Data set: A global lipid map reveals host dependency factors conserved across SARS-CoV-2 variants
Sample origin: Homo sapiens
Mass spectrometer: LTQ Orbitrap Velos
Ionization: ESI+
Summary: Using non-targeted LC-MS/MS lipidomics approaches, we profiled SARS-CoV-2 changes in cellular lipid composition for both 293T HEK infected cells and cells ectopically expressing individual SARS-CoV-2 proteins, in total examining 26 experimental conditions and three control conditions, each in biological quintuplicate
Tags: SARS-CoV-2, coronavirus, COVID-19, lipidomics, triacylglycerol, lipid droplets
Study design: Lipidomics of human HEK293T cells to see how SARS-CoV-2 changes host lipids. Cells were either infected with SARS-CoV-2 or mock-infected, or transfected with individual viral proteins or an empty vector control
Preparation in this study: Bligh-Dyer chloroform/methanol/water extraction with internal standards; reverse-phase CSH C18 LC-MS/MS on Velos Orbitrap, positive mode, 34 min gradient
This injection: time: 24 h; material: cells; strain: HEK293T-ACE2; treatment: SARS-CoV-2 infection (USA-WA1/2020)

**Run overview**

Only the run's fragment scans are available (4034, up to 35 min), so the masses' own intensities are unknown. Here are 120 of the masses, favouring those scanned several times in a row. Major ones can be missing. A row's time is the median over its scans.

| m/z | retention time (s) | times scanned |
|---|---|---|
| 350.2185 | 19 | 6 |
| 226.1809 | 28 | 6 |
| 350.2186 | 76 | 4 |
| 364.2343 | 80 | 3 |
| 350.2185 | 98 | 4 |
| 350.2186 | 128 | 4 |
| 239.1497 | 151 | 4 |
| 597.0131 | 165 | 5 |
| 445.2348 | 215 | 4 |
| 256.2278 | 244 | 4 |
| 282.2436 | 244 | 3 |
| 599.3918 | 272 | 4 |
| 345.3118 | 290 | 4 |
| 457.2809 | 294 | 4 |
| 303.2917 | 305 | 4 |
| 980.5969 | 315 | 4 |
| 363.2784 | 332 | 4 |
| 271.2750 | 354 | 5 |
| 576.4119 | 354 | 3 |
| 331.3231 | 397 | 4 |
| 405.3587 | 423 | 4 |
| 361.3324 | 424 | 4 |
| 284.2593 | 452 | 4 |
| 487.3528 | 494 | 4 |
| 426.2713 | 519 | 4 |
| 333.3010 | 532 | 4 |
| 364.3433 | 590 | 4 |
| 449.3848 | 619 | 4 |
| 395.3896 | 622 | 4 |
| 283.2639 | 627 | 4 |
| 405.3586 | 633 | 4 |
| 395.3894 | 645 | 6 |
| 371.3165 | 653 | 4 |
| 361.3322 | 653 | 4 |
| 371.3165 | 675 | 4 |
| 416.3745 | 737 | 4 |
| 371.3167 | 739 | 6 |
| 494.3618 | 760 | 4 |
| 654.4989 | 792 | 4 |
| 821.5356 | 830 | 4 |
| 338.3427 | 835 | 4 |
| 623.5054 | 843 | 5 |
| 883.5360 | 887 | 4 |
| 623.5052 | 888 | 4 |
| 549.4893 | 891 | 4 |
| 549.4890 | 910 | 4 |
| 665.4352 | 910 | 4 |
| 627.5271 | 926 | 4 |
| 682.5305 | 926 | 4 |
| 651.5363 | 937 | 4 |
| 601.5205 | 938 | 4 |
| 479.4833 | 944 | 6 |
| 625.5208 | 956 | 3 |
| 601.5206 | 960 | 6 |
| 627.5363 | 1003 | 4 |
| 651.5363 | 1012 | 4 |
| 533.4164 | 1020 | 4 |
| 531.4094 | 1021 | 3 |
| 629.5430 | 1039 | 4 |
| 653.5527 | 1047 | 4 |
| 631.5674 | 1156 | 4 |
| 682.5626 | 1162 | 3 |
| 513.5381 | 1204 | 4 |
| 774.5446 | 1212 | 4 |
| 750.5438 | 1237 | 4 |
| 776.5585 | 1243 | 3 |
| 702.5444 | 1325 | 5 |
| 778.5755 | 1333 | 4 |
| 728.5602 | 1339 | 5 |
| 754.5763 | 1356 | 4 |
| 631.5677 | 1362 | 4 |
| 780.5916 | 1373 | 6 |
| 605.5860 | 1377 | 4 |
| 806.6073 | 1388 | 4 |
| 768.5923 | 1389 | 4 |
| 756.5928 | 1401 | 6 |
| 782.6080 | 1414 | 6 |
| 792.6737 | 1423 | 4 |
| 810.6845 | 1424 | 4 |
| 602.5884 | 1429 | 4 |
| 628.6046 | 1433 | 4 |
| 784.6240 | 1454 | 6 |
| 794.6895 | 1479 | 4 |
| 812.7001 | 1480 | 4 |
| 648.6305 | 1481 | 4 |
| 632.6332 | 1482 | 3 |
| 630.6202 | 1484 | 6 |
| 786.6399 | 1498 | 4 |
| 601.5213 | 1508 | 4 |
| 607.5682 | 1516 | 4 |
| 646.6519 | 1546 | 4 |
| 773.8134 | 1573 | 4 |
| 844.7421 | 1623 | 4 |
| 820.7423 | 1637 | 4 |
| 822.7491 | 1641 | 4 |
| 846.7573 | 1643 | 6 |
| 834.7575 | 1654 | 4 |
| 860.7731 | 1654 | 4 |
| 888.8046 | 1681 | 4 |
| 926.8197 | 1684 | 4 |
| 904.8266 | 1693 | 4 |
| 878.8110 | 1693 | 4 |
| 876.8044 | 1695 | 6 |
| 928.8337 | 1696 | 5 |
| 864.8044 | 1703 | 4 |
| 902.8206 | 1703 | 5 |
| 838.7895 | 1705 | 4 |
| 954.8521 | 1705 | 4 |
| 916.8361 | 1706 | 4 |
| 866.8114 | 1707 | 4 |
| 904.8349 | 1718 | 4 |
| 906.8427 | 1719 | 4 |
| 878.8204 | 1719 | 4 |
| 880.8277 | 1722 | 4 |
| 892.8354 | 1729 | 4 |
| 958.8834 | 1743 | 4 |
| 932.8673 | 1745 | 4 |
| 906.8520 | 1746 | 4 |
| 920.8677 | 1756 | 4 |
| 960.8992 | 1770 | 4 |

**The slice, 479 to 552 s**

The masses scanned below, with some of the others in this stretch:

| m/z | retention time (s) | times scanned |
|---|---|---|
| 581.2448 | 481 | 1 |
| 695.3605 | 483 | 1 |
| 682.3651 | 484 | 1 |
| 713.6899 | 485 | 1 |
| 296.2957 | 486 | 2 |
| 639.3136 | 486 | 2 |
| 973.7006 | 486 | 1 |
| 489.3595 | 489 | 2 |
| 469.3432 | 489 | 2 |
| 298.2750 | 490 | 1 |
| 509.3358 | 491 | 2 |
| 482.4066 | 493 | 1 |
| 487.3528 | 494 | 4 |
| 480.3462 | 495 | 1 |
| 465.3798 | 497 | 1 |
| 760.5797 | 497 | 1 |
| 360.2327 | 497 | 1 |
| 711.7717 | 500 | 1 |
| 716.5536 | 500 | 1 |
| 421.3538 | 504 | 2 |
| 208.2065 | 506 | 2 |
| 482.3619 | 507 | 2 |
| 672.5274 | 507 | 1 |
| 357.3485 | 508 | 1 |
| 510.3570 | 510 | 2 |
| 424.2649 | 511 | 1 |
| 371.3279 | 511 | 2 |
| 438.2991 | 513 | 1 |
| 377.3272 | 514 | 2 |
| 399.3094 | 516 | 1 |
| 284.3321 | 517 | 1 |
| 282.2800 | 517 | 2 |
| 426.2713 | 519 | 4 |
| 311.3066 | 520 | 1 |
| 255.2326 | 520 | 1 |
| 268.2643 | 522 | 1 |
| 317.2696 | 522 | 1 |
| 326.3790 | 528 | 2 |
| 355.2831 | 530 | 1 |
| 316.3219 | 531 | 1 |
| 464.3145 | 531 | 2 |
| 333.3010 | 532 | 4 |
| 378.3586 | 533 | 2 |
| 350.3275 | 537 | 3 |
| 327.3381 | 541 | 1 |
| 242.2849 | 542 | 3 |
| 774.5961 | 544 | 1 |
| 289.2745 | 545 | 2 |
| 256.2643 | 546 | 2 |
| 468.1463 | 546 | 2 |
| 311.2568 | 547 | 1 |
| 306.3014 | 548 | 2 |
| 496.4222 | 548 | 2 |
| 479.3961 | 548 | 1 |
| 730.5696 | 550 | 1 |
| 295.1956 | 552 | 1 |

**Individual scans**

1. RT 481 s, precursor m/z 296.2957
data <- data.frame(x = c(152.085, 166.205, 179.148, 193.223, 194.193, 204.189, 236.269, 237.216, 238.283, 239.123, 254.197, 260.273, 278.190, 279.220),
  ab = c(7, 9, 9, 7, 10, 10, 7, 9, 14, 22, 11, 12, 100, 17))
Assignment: Tentative composition C19H38NO+. A better scan would help confirm this. Some main peaks are unassigned, so the spectrum may be mixed.

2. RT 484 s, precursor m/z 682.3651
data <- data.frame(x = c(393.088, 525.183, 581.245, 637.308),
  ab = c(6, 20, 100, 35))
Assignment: Neutral losses: C2H7N to 637.308. Candidate ion formulas, none certain: C31H56NO15+, score 0.71; C44H48N3O4+, score 0.11. Assuming C31H56NO15+: assigned product ions: 637.308 C29H49O15+, 581.245 C25H41O15+, 525.183 C21H33O15+, 393.088 C11H21O15+.

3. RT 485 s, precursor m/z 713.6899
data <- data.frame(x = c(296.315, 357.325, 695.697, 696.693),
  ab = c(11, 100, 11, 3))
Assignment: Tentative composition C42H89N4O4+. This ion alone may not settle the call.

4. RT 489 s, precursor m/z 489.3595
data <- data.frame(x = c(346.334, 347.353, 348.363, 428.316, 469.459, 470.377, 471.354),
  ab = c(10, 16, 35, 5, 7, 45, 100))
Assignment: Composition C30H49O5+; not identified further. A better scan would help confirm this.

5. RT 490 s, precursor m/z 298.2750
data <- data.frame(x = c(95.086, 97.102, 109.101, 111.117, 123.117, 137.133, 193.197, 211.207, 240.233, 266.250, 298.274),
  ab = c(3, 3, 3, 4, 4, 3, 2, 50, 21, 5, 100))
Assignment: Composition C18H36NO2+; not identified further.
Fragment ions: 95.086 = C7H11+ | 97.102 = C7H13+ | 109.101 = C8H13+ | 111.117 = C8H15+ | 123.117 = C9H15+ | 137.133 = C10H17+ | 193.197 = C14H25+ | 211.207 = C14H27O+ | 240.233 = C15H30NO+ | 266.250 = C17H32NO+ | 298.274 = precursor

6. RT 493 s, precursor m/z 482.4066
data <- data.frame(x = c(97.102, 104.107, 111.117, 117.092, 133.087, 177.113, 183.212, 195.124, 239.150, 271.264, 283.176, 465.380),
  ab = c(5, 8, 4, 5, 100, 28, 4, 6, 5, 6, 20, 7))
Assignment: C25H56NO7+; most likely C25H52O7 as [M+NH4]+. No structure assigned.
Candidates for C25H52O7 [M+NH4]+, with the chance of each: CCCCCCCCCCCCCOCCOCCOCCOCCOCCOCCO 20% | CCCCCCCCCCCC(C)OCCOCCOCCOCCOCCOCCO (in silico) 8% | something else 72%
Fragment ions: 97.102 = C7H13+ | 117.092 = C6H13O2+ | 195.124 = C8H19O5+ | 239.150 = C10H23O6+ | 283.176 = C12H27O7+ | 465.380 = C25H53O7+

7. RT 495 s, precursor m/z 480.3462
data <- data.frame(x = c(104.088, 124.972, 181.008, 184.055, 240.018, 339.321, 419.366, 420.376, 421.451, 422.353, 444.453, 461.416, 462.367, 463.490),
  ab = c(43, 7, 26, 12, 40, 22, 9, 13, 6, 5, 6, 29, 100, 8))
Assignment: Tentative composition C24H51NO6P+. Some main peaks are unassigned, so the spectrum may be mixed.

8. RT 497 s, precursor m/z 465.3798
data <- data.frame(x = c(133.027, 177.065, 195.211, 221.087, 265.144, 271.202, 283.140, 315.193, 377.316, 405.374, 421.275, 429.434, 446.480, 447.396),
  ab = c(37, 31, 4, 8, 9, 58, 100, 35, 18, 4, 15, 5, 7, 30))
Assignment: Appears at about the same time as scan 6, and the two masses fit one molecule, C25H52O7, as [M+NH4]+ there and [M+H]+ here. The ion is then C25H53O7+.

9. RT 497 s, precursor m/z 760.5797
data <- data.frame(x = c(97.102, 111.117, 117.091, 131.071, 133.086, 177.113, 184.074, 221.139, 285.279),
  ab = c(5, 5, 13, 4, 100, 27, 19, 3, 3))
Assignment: Tentatively CCCCCCCCCCCCCCOCCOCCOCCOCCOCCOCCOCCOCCOCCOCCOCCOCCO or a related isomer (C38H78O13, [M+NH4]+). Class: Organooxygen compounds.
Fragment ions: 97.102 = C7H13+ | 111.117 = C8H15+ | 117.091 = C6H13O2+ | 131.071 = C6H11O3+ | 133.086 = C6H13O3+ | 177.113 = C8H17O4+

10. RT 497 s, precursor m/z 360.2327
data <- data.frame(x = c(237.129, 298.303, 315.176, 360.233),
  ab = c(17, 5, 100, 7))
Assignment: Tentative composition C25H30NO+.
Fragment ions: 237.129 = C17H17O+ | 315.176 = C23H23O+ | 360.233 = precursor

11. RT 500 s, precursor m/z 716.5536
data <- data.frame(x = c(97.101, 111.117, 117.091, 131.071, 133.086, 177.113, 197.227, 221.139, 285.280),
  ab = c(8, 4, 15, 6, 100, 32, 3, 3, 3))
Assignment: Tentatively CCCCCCCCCCCCCCOCCOCCOCCOCCOCCOCCOCCOCCOCCOCCOCCO or a related isomer (C36H74O12, [M+NH4]+). Class: Organooxygen compounds.
Fragment ions: 97.101 = C7H13+ | 111.117 = C8H15+ | 117.091 = C6H13O2+ | 131.071 = C6H11O3+ | 133.086 = C6H13O3+ | 177.113 = C8H17O4+

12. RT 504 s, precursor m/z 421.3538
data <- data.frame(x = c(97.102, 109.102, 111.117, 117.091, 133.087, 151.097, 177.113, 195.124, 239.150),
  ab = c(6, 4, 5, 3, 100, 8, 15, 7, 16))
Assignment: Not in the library, but it fragments like Laureth-5 (CCCCCCCCCCCCOCCOCCOCCOCCOCCO) offset by +14.0157 = +CH2. So [M+H]+ of C23H48O6. The link is tentative.
Fragment ions: 97.102 = C7H13+ | 111.117 = C8H15+ | 117.091 = C6H13O2+ | 151.097 = C6H15O4+ | 195.124 = C8H19O5+ | 239.150 = C10H23O6+

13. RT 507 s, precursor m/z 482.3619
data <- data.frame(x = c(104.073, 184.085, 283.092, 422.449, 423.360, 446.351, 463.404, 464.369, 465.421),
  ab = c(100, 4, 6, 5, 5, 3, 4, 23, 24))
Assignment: Tentative composition C24H53NO6P+. Some main peaks are unassigned, so the spectrum may be mixed.

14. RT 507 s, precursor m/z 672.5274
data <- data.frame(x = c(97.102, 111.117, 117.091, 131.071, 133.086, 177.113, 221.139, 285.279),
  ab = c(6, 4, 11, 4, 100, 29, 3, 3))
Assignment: Tentatively CCCCCCCCCCCCCCOCCOCCOCCOCCOCCOCCOCCOCCOCCOCCO or a related isomer (C34H70O11, [M+NH4]+). Class: Organooxygen compounds.
Candidates for C34H70O11 [M+NH4]+, with the chance of each: CCCCCCCCCCCCCCOCCOCCOCCOCCOCCOCCOCCOCCOCCOCCO 49% | something else 51%
Fragment ions: 97.102 = C7H13+ | 111.117 = C8H15+ | 117.091 = C6H13O2+ | 133.086 = C6H13O3+ | 177.113 = C8H17O4+

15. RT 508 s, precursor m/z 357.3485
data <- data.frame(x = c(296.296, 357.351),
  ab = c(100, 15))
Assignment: C21H45N2O2+; most likely C21H44N2O2 as [M+H]+. No structure assigned. A better scan would help confirm this.
Candidates for C21H44N2O2 [M+H]+, with the chance of each: 3-(hexadecanoylamino)-N,N-dimethylpropan-1-amine oxide, CCCCCCCCCCCCCCCC(=O)NCCC[N+](C)(C)[O-] 13% | N-[3-(2-hydroxyethylamino)propyl]hexadecanamide, CCCCCCCCCCCCCCCC(=O)NCCCNCCO 6% | something else 81%
Fragment ions: 296.296 = C19H38NO+ | 357.351 = precursor

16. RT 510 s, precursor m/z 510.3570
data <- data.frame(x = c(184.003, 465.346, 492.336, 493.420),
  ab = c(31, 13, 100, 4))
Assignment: Tentative composition C25H53NO7P+. Some main peaks are unassigned, so the spectrum may be mixed.

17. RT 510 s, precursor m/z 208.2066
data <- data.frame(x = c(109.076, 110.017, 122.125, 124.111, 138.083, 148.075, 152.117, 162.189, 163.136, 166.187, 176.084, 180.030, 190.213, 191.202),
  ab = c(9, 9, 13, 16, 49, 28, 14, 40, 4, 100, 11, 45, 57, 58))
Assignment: Tentative composition C14H26N+. A better scan would help confirm this. Some main peaks are unassigned, so the spectrum may be mixed.

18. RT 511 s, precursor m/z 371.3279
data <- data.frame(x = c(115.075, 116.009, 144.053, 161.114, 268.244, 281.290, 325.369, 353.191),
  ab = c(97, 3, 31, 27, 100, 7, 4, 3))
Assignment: Composition C21H43N2O3+; not identified further. A better scan would help confirm this.

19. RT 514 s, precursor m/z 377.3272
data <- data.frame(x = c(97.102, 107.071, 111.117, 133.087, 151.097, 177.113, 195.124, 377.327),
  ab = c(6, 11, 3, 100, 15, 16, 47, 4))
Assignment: C21H45O5+; most likely C21H44O5 as [M+H]+. No structure assigned. Class: Organooxygen compounds.
Fragment ions: 97.102 = C7H13+ | 107.071 = C4H11O3+ | 151.097 = C6H15O4+ | 195.124 = C8H19O5+ | 377.327 = precursor

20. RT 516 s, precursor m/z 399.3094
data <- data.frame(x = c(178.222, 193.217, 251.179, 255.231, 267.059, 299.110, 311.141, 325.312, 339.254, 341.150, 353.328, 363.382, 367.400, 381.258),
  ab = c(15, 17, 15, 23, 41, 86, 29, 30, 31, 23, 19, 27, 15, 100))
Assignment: Elutes with scan 19, and the two masses fit one molecule, C21H44O5, as [M+H]+ there and [M+Na]+ here. The ion is then C21H44NaO5+.

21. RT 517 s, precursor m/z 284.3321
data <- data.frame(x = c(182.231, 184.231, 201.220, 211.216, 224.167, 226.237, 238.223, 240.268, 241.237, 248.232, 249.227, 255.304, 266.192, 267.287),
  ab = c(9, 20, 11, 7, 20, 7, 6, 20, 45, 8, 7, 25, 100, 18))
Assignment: Tentative composition C19H42N+. Some main peaks are unassigned, so the spectrum may be mixed.

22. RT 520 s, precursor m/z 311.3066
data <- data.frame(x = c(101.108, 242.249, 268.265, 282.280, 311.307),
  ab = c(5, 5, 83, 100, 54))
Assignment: C19H39N2O+; most likely C19H38N2O as [M+H]+. No structure assigned.
Fragment ions: 101.108 = C5H13N2+ | 242.249 = C15H32NO+ | 268.265 = C17H34NO+ | 282.280 = C18H36NO+ | 311.307 = precursor

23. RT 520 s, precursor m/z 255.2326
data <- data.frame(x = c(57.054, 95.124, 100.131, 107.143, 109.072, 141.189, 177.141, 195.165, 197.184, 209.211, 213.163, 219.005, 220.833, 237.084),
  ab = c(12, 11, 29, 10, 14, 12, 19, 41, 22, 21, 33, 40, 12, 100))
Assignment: Composition C16H31O2+; not identified further. A better scan would help confirm this. Some main peaks are unassigned, so the spectrum may be mixed.

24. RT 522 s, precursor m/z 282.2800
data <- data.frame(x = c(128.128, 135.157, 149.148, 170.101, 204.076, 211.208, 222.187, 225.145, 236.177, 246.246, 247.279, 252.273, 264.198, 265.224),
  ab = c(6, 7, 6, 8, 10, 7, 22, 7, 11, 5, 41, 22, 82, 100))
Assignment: Tentative composition C18H36NO+. Some main peaks are unassigned, so the spectrum may be mixed.

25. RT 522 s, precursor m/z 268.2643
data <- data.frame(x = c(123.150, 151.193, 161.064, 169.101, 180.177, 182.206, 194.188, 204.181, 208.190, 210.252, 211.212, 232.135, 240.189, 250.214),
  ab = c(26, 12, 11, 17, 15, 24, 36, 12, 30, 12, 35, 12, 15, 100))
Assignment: Tentative composition C17H34NO+. Some main peaks are unassigned, so the spectrum may be mixed.

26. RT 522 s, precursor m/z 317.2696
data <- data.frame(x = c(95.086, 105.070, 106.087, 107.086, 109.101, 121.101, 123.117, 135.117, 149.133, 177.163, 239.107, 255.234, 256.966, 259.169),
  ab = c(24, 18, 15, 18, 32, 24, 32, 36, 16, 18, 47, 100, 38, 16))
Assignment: C18H37O4+; most likely C18H36O4 as [M+H]+. No structure assigned.
Candidates for C18H36O4 [M+H]+, with the chance of each: 9,10-Dihydroxystearic acid, CCCCCCCCC(O)C(O)CCCCCCCC(=O)O 11% | 2-(2-hydroxyethoxy)ethyl tetradecanoate, CCCCCCCCCCCCCC(=O)OCCOCCO 9% | 12,18-dihydroxyoctadecanoate, O=C(O)CCCCCCCCCCC(O)CCCCCCO 6% | 6,7-dihydroxyoctadecanoic acid, CCCCCCCCCCCC(O)C(O)CCCCC(=O)O 5% | 2-hydroperoxyoctadecanoic acid, CCCCCCCCCCCCCCCCC(OO)C(=O)O 4% | something else 65%
Fragment ions: 95.086 = C7H11+ | 105.070 = C8H9+ | 107.086 = C8H11+ | 109.101 = C8H13+ | 121.101 = C9H13+ | 123.117 = C9H15+ | 135.117 = C10H15+ | 149.133 = C11H17+ | 255.234 = C16H31O2+

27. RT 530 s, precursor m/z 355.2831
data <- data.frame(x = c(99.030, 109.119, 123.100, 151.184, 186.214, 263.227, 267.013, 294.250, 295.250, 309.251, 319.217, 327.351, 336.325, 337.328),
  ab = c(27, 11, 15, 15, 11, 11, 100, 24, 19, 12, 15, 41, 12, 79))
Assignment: Composition C19H40NaO4+; not identified further. This ion alone may not settle the call. Some main peaks are unassigned, so the spectrum may be mixed.

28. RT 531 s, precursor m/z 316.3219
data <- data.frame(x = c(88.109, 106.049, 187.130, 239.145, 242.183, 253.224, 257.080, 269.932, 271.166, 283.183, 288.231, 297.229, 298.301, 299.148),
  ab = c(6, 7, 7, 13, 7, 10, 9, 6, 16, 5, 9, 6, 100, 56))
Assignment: Tentative composition C19H42NO2+. Some main peaks are unassigned, so the spectrum may be mixed.

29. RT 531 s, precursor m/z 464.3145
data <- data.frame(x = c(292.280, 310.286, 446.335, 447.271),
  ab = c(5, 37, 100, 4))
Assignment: Composition C23H47NO6P+; not identified further. A better scan would help confirm this. Some main peaks are unassigned, so the spectrum may be mixed.

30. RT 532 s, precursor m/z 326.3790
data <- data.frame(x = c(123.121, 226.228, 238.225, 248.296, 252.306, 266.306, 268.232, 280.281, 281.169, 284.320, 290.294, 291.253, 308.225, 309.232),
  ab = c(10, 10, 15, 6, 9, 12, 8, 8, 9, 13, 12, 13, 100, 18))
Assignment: Tentative composition C22H48N+. Some main peaks are unassigned, so the spectrum may be mixed.

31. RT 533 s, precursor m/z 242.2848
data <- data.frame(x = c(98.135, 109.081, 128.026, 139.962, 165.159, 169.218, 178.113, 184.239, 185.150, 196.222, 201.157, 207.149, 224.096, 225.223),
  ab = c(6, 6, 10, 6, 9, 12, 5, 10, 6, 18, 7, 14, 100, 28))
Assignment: Tentative composition C16H36N+. Some main peaks are unassigned, so the spectrum may be mixed.

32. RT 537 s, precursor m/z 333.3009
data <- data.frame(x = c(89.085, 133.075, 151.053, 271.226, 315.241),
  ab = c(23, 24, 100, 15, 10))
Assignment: Composition C19H41O4+; not identified further. A better scan would help confirm this.

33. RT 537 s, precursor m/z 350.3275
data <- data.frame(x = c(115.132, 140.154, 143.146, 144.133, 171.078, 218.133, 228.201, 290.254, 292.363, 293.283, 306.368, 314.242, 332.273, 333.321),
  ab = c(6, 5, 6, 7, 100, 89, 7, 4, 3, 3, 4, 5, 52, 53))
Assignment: Tentative composition C19H44NO4+. This ion alone may not settle the call. Some main peaks are unassigned, so the spectrum may be mixed.

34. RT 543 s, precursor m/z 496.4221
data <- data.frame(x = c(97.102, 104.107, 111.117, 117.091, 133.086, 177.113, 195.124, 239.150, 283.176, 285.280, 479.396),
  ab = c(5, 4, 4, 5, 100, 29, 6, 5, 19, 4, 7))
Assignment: Tentatively 3,6,9,12,15,18-Hexaoxadotriacontan-1-ol, CCCCCCCCCCCCCCOCCOCCOCCOCCOCCOCCO or a related isomer (C26H54O7, [M+NH4]+). Class: Organooxygen compounds.
Candidates for C26H54O7 [M+NH4]+, with the chance of each: 3,6,9,12,15,18-Hexaoxadotriacontan-1-ol, CCCCCCCCCCCCCCOCCOCCOCCOCCOCCOCCO 41% | CCCCCCCCCCCCC(C)OCCOCCOCCOCCOCCOCCO (in silico) 7% | something else 52%
Fragment ions: 97.102 = C7H13+ | 117.091 = C6H13O2+ | 195.124 = C8H19O5+ | 239.150 = C10H23O6+ | 283.176 = C12H27O7+ | 479.396 = C26H55O7+

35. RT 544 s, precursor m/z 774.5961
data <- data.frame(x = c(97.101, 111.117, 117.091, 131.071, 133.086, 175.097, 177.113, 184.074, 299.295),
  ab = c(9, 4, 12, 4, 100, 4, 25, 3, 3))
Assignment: C39H84NO13+; most likely C39H80O13 as [M+NH4]+. No structure assigned. Class: Organooxygen compounds.
Candidates for C39H80O13 [M+NH4]+, with the chance of each: CCCCCCCCCCCCCCCOCCOCCOCCOCCOCCOCCOCCOCCOCCOCCOCCOCCO 48% | something else 52%
Fragment ions: 97.101 = C7H13+ | 117.091 = C6H13O2+ | 133.086 = C6H13O3+ | 177.113 = C8H17O4+

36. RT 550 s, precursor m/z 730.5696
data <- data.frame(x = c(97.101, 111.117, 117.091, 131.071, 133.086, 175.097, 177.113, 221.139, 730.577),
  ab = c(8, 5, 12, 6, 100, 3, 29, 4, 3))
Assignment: C37H80NO12+; most likely C37H76O12 as [M+NH4]+. No structure assigned. Class: Organooxygen compounds.
Candidates for C37H76O12 [M+NH4]+, with the chance of each: CCCCCCCCCCCCCCCOCCOCCOCCOCCOCCOCCOCCOCCOCCOCCOCCO 51% | something else 49%
Fragment ions: 97.101 = C7H13+ | 111.117 = C8H15+ | 117.091 = C6H13O2+ | 131.071 = C6H11O3+ | 133.086 = C6H13O3+ | 177.113 = C8H17O4+ | 221.139 = C10H21O5+ | 730.577 = precursor

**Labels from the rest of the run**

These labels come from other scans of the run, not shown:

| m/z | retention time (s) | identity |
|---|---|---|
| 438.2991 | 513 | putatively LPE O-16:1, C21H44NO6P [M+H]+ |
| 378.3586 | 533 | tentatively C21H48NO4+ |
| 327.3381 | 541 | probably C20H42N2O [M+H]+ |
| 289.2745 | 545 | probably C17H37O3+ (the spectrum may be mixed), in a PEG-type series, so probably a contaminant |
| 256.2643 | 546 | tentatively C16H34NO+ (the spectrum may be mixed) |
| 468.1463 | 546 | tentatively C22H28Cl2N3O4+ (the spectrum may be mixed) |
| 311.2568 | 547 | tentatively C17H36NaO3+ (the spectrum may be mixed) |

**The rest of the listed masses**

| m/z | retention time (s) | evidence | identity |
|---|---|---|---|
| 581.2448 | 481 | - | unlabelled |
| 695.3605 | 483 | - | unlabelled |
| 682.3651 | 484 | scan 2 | unlabelled |
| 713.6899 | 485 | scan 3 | tentatively C42H89N4O4+ |
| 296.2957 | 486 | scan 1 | tentatively C19H38NO+ (the spectrum may be mixed) |
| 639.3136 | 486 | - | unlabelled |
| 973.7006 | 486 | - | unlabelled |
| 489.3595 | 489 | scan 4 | probably C30H49O5+ |
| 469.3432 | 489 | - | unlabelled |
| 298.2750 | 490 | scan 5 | C18H36NO2+ |
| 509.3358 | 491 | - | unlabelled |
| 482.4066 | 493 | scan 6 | probably C25H52O7 [M+NH4]+ |
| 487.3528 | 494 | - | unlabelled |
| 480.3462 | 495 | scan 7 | tentatively C24H51NO6P+ (the spectrum may be mixed) |
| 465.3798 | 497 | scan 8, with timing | probably [M+H]+ of the molecule that gives 482.4066 (C25H52O7) |
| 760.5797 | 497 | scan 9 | tentatively CCCCCCCCCCCCCCOCCOCCOCCOCCOCCOCCOCCOCCOCCOCCOCCOCCO or an isomer, C38H78O13 [M+NH4]+, usually a lab contaminant |
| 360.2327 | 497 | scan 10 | tentatively C25H30NO+ |
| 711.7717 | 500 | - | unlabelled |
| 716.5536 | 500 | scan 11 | tentatively CCCCCCCCCCCCCCOCCOCCOCCOCCOCCOCCOCCOCCOCCOCCOCCO or an isomer, C36H74O12 [M+NH4]+, usually a lab contaminant |
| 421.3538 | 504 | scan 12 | probably C23H48O6 [M+H]+, in a PEG-type series, so probably a contaminant |
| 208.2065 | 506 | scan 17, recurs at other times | tentatively C14H26N+ (the spectrum may be mixed) (perhaps background, or a peak's tail) |
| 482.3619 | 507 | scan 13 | tentatively C24H53NO6P+ (the spectrum may be mixed) |
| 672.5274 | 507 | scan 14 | tentatively CCCCCCCCCCCCCCOCCOCCOCCOCCOCCOCCOCCOCCOCCOCCO or an isomer, C34H70O11 [M+NH4]+, usually a lab contaminant |
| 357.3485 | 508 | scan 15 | probably C21H44N2O2 [M+H]+ |
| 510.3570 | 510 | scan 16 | tentatively C25H53NO7P+ (the spectrum may be mixed) |
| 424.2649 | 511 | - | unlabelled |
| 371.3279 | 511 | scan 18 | probably C21H43N2O3+ |
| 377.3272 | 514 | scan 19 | probably C21H44O5 [M+H]+, in a PEG-type series, so probably a contaminant |
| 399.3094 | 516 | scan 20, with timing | probably [M+Na]+ of the molecule that gives 377.3272 (C21H44O5), in a PEG-type series, so probably a contaminant |
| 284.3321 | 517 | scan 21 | tentatively C19H42N+ (the spectrum may be mixed) |
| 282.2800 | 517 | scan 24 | tentatively C18H36NO+ (the spectrum may be mixed) |
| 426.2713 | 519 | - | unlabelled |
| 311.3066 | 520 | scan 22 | probably C19H38N2O [M+H]+ |
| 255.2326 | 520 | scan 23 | probably C16H31O2+ (the spectrum may be mixed) |
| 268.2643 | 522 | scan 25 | tentatively C17H34NO+ (the spectrum may be mixed) |
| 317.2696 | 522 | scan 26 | probably C18H36O4 [M+H]+ |
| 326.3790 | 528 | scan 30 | tentatively C22H48N+ (the spectrum may be mixed) |
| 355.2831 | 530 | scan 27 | probably C19H40NaO4+ (the spectrum may be mixed) |
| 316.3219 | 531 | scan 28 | tentatively C19H42NO2+ (the spectrum may be mixed) |
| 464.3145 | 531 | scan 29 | probably C23H47NO6P+ (the spectrum may be mixed) |
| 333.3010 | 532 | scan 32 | probably C19H41O4+, in a PEG-type series, so probably a contaminant |
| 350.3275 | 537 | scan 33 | tentatively C19H44NO4+ (the spectrum may be mixed) |
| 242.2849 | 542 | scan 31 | tentatively C16H36N+ (the spectrum may be mixed) |
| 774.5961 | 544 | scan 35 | probably C39H80O13 [M+NH4]+ |
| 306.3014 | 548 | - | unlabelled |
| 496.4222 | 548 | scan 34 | tentatively 3,6,9,12,15,18-Hexaoxadotriacontan-1-ol or an isomer, C26H54O7 [M+NH4]+, usually a lab contaminant |
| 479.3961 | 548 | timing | probably [M+H]+ of the molecule that gives 496.4222 (tentatively 3,6,9,12,15,18-Hexaoxadotriacontan-1-ol or an isomer), usually a lab contaminant |
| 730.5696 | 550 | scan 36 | probably C37H76O12 [M+NH4]+ |
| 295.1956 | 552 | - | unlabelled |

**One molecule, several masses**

- At 493 s, 2 masses probably come from one molecule, C25H52O7: 482.4066 [M+NH4]+ and 465.3798 [M+H]+.
- At 514 s, 2 masses probably come from one molecule, C21H44O5, in a PEG-type series, so probably a contaminant: 377.3272 [M+H]+ and 399.3094 [M+Na]+.
- At 548 s, 2 masses probably come from one molecule, tentatively 3,6,9,12,15,18-Hexaoxadotriacontan-1-ol or an isomer (C26H54O7), usually a lab contaminant: 496.4222 [M+NH4]+ and 479.3961 [M+H]+.